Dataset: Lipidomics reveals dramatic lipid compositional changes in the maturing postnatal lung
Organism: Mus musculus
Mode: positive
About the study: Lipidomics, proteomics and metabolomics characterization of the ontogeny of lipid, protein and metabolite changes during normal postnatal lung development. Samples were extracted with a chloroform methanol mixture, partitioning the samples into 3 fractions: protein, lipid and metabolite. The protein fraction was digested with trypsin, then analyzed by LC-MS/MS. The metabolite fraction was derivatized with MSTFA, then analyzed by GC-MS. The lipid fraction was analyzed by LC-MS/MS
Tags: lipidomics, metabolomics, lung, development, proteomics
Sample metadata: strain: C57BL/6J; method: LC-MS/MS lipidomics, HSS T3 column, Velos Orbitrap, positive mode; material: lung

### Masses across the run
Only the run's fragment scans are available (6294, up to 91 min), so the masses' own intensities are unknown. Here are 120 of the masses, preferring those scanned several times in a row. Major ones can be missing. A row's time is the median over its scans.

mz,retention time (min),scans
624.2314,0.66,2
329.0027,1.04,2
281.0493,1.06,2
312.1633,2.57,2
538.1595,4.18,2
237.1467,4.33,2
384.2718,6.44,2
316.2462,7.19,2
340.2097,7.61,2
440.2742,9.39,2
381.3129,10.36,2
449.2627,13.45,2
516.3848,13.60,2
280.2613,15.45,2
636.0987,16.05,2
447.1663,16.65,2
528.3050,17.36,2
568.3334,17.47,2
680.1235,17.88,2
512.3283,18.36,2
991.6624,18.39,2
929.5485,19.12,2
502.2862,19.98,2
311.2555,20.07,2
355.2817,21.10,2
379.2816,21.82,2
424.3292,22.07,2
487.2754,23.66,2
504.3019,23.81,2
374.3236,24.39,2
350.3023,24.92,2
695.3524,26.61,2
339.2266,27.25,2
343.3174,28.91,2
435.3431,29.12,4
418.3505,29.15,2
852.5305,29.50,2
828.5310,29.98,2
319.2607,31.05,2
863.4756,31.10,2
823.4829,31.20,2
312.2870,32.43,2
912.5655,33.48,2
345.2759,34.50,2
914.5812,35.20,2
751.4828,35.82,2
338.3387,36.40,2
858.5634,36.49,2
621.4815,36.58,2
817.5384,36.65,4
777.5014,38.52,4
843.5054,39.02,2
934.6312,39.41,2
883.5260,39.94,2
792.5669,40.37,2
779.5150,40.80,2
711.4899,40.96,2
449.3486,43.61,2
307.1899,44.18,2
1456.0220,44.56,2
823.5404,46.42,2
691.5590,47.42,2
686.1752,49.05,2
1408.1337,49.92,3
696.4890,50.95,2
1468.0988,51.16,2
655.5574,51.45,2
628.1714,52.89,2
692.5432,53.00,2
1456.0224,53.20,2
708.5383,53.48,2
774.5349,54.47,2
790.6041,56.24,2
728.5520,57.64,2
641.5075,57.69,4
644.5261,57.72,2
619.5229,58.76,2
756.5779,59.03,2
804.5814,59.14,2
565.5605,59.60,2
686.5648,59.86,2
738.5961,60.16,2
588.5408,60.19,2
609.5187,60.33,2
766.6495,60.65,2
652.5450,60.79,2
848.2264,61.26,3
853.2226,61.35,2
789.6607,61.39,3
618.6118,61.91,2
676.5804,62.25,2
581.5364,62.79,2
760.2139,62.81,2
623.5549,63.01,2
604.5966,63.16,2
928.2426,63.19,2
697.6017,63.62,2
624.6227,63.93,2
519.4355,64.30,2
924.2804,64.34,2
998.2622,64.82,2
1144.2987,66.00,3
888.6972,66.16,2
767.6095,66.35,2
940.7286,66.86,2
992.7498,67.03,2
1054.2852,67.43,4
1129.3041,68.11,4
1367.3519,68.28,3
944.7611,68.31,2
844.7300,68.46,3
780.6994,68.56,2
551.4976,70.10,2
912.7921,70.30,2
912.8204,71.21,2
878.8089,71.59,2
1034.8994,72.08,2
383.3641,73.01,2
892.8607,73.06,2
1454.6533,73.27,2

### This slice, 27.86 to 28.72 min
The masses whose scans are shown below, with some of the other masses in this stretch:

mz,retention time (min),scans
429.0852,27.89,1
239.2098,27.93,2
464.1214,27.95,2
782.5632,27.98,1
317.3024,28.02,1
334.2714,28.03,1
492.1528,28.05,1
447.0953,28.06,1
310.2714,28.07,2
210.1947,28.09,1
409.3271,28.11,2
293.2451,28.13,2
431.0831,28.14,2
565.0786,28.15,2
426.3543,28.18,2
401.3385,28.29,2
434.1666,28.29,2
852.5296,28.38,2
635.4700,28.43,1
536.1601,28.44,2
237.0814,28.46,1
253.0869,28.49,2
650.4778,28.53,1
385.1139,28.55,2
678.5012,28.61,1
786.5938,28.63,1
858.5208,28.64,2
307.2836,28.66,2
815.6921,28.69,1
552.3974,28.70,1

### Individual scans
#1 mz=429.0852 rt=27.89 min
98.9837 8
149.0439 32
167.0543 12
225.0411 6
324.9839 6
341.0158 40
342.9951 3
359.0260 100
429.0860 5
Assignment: Reads as siloxane background ion.

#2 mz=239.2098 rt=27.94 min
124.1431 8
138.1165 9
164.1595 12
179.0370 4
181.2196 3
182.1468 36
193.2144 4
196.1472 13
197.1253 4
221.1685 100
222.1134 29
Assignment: Ion formula C14H27N2O+; adduct and structure open. This scan alone may not settle the call. Much of the strong signal is not assigned to this ion.

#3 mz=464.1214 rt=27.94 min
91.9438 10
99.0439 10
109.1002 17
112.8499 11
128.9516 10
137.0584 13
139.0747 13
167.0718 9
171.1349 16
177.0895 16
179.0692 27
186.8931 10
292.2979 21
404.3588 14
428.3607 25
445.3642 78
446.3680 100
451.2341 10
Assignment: Small ions: 139.0747 C8H11O2+, 109.1002 C8H13+, 99.0439 C5H7O2+.

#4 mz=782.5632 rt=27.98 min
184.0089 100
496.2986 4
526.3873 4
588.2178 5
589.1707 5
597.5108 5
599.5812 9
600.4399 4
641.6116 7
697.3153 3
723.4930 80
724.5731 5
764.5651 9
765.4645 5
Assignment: Tentative composition C44H81NO8P+. This scan alone may not settle the call.

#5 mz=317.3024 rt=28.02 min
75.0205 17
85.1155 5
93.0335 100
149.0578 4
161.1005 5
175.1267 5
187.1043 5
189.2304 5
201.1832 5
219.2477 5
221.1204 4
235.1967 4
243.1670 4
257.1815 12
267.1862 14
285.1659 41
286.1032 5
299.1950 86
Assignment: Tentative composition C19H41O3+. Much of the strong signal is not assigned to this ion.

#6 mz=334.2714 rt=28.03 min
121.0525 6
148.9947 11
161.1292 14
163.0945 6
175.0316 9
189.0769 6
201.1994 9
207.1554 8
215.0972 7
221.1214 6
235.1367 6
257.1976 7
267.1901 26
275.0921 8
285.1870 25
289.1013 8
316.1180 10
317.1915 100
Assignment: Tentative composition C21H36NO2+. Much of the strong signal is not assigned to this ion.

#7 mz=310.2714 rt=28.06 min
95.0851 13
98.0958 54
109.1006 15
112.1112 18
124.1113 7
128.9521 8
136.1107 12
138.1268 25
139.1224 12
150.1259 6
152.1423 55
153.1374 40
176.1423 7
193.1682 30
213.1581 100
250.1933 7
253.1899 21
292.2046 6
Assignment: Tentative composition C19H36NO2+. This scan alone may not settle the call.

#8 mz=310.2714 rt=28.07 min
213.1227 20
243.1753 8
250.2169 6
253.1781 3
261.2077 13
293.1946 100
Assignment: Tentative composition C19H36NO2+. Much of the strong signal is not assigned to this ion.

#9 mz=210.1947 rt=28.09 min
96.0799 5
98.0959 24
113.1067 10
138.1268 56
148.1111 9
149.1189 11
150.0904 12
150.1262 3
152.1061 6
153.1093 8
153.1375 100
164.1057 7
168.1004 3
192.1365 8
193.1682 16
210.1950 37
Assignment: Likely formula C12H23N3 ([M+H]+, ion C12H24N3+).
Peak formulas, by exact mass:
- 96.0799 C6H10N+
- 98.0959 C6H12N+
- 113.1067 C6H13N2+
- 138.1268 C9H16N+
- 149.1189 C10H15N+•
- 153.1375 C9H17N2+
- 193.1682 C12H21N2+
- 210.1950 C12H24N3+ (precursor)

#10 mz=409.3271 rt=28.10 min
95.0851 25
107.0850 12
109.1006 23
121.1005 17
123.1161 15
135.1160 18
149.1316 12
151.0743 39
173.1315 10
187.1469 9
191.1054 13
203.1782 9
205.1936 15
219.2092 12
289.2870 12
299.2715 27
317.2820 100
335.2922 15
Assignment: Likely the lipid MG 22:3 (C25H44O4, [M+H]+).
Peak formulas, by exact mass:
- 95.0851 C7H11+
- 107.0850 C8H11+
- 109.1006 C8H13+
- 121.1005 C9H13+
- 123.1161 C9H15+
- 135.1160 C10H15+
- 149.1316 C11H17+
- 151.0743 C9H11O2+
- 173.1315 C13H17+
- 187.1469 C14H19+
- 191.1054 C12H15O2+
- 203.1782 C15H23+
- 205.1936 C15H25+
- 219.2092 C16H27+
- 289.2870 C21H37+
- 299.2715 C22H35+
- 317.2820 C22H37O+
- 335.2922 C22H39O2+

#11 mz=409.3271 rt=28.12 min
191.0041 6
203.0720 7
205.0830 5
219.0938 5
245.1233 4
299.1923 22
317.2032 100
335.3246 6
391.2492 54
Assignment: Ion formula C25H45O4+; adduct and structure open. This scan alone may not settle the call. Much of the strong signal is not assigned to this ion.

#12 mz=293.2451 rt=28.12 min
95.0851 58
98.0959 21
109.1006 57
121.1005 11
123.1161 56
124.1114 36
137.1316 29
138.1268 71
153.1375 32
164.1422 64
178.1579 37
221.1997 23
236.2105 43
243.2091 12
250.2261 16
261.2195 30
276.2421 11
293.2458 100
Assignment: Ion formula C19H33O2+; adduct and structure open.

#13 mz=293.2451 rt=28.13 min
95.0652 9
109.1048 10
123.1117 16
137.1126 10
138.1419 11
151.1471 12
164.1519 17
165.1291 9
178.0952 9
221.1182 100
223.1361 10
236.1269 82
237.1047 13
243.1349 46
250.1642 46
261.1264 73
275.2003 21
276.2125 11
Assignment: Ion formula C19H33O2+; adduct and structure open. This scan alone may not settle the call. Much of the strong signal is not assigned to this ion.

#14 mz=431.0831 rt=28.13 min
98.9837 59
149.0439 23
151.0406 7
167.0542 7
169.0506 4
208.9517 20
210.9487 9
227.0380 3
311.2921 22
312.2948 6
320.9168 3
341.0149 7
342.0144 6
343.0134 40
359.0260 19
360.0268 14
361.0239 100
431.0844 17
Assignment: Reads as metal adduct ion.

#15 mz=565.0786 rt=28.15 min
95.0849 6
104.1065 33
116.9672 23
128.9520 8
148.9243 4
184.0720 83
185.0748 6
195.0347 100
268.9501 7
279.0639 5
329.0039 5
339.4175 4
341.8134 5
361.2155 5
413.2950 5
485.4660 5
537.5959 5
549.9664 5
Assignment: Tentative composition C16H27N2O16P2+. This scan alone may not settle the call.
Peak formulas, by exact mass:
- 95.0849 C7H11+
- 104.1065 C5H14NO+
- 184.0720 C5H15NO4P+
- 279.0639 C9H17N2O4P2+
Chance of each structure for C16H26N2O16P2 [M+H]+:
- dTDP-D-glucose, Cc1cn(C2CC(O)C(COP(=O)(O)OP(=O)(O)OC3OC(CO)C(O)C(O)C3O)O2)c(=O)[nH]c1=O 23%
- none of these 77%

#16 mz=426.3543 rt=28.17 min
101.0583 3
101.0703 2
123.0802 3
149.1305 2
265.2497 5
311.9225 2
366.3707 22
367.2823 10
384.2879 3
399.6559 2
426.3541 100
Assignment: Tentative composition C25H48NO4+.
Peak formulas, by exact mass:
- 101.0583 C5H9O2+
- 123.0802 C8H11O+
- 149.1305 C11H17+
- 367.2823 C22H39O4+
- 426.3541 C25H48NO4+ (precursor)

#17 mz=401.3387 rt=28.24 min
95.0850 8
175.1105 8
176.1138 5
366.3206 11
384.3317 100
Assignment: Ion formula C27H45O2+; adduct and structure open. Much of the strong signal is not assigned to this ion.

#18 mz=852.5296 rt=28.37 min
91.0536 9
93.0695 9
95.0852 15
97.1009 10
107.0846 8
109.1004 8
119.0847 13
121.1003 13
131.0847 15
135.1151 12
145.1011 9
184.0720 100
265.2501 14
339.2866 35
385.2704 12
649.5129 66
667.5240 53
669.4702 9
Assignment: Likely formula C46H78NO11P ([M+H]+, ion C46H79NO11P+).
Peak formulas, by exact mass:
- 91.0536 C7H7+
- 93.0695 C7H9+
- 95.0852 C7H11+
- 97.1009 C7H13+
- 107.0846 C8H11+
- 109.1004 C8H13+
- 119.0847 C9H11+
- 121.1003 C9H13+
- 131.0847 C10H11+
- 135.1151 C10H15+
- 145.1011 C11H13+
- 184.0720 C5H15NO4P+
- 265.2501 C18H33O+
- 339.2866 C21H39O3+
- 669.4702 C41H65O7+

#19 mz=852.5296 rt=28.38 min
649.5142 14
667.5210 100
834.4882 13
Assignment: Tentative composition C46H79NO11P+.

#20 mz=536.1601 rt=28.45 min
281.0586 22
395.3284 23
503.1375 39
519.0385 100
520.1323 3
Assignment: Reads as siloxane background ion. This scan alone may not settle the call.

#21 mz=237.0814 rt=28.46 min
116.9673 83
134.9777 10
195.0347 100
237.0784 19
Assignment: Reads as inorganic or metal-containing ion.

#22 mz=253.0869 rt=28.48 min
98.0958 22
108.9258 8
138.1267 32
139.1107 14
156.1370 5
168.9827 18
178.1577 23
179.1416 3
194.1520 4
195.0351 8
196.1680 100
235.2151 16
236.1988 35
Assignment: Small ions: 139.1107 C9H15O+.

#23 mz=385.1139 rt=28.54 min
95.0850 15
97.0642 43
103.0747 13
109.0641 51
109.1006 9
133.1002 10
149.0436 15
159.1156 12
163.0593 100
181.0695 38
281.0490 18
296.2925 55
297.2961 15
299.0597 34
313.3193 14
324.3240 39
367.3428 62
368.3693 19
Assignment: Small ions: 159.1156 C12H15+, 149.0436 C5H9O5+, 133.1002 C10H13+, 109.1006 C8H13+, 109.0641 C7H9O+, 103.0747 C5H11O2+, 97.0642 C6H9O+, 95.0850 C7H11+.

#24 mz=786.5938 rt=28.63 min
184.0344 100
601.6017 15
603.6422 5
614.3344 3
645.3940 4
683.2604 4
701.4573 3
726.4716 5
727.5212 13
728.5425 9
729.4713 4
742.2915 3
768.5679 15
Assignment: Tentative composition C44H85NO8P+.

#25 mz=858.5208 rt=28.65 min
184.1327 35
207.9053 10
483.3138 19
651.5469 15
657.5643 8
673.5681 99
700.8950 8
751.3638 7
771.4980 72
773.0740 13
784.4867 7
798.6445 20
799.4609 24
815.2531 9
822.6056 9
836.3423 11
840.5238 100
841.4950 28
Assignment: Ion formula C46H78NNaO10P+; adduct and structure open. This scan alone may not settle the call.

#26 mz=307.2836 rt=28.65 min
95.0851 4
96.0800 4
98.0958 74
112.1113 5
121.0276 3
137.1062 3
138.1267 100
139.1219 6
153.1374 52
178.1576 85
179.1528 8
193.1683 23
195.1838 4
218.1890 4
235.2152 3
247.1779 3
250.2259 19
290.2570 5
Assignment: Likely formula C18H34N4 ([M+H]+, ion C18H35N4+).
Peak formulas, by exact mass:
- 98.0958 C6H12N+
- 112.1113 C7H14N+
- 138.1267 C9H16N+
- 139.1219 C8H15N2+
- 153.1374 C9H17N2+
- 178.1576 C12H20N+
- 179.1528 C11H19N2+
- 193.1683 C12H21N2+
- 218.1890 C15H24N+
- 250.2259 C15H28N3+
- 290.2570 C18H32N3+
Chance of each structure for C18H34N4 [M+H]+:
- CC1(C)CC(=NN=C2CC(C)(C)NC(C)(C)C2)CC(C)(C)N1 22%
- CCC1CC(=NN=C2CC(C)(C)NC(C)(C)C2)CC(C)(C)N1 9%
- none of these 69%

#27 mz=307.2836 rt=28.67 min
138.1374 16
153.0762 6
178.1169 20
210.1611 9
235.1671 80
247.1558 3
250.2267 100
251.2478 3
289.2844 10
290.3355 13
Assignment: Ion formula C18H35N4+; adduct and structure open. This scan alone may not settle the call. Much of the strong signal is not assigned to this ion.

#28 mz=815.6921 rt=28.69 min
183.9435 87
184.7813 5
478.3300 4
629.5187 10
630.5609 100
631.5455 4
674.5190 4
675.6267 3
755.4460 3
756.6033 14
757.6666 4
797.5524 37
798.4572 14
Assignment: Tentative composition C47H96N2O6P+. Much of the strong signal is not assigned to this ion.

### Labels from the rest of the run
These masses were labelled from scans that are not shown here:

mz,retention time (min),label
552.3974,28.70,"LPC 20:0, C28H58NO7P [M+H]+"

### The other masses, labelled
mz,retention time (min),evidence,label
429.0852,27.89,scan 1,probably a siloxane background ion
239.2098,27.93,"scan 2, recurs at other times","probably C14H27N2O+ (the spectrum may be mixed) (perhaps background, or a peak's tail)"
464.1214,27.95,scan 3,unknown
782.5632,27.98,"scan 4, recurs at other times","tentatively C44H81NO8P+ (perhaps background, or a peak's tail)"
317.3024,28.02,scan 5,tentatively C19H41O3+ (the spectrum may be mixed)
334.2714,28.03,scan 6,tentatively C21H36NO2+ (the spectrum may be mixed)
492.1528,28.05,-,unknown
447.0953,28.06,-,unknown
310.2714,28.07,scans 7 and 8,tentatively C19H36NO2+
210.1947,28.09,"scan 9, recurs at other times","probably C12H23N3 [M+H]+ (perhaps background, or a peak's tail)"
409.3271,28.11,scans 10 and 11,"likely MG 22:3, C25H44O4 [M+H]+"
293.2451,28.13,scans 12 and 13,probably C19H33O2+
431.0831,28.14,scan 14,probably a metal adduct ion
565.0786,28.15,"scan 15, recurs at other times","tentatively C16H27N2O16P2+ (perhaps background, or a peak's tail)"
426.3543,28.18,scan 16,tentatively C25H48NO4+
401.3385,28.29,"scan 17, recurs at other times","probably C27H45O2+ (the spectrum may be mixed) (perhaps background, or a peak's tail)"
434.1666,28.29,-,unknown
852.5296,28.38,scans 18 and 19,probably C46H78NO11P [M+H]+
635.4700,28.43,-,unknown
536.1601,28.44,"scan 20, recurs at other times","probably a siloxane background ion (perhaps background, or a peak's tail)"
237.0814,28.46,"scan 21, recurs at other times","probably an inorganic or metal-containing ion (perhaps background, or a peak's tail)"
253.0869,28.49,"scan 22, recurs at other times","unknown (perhaps background, or a peak's tail)"
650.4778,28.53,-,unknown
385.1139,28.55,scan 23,unknown
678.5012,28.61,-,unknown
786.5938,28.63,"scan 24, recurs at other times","tentatively C44H85NO8P+ (perhaps background, or a peak's tail)"
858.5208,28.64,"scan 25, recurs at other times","probably C46H78NNaO10P+ (perhaps background, or a peak's tail)"
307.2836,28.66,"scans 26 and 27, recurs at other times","probably C18H34N4 [M+H]+ (perhaps background, or a peak's tail)"
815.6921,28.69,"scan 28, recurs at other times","tentatively C47H96N2O6P+ (the spectrum may be mixed) (perhaps background, or a peak's tail)"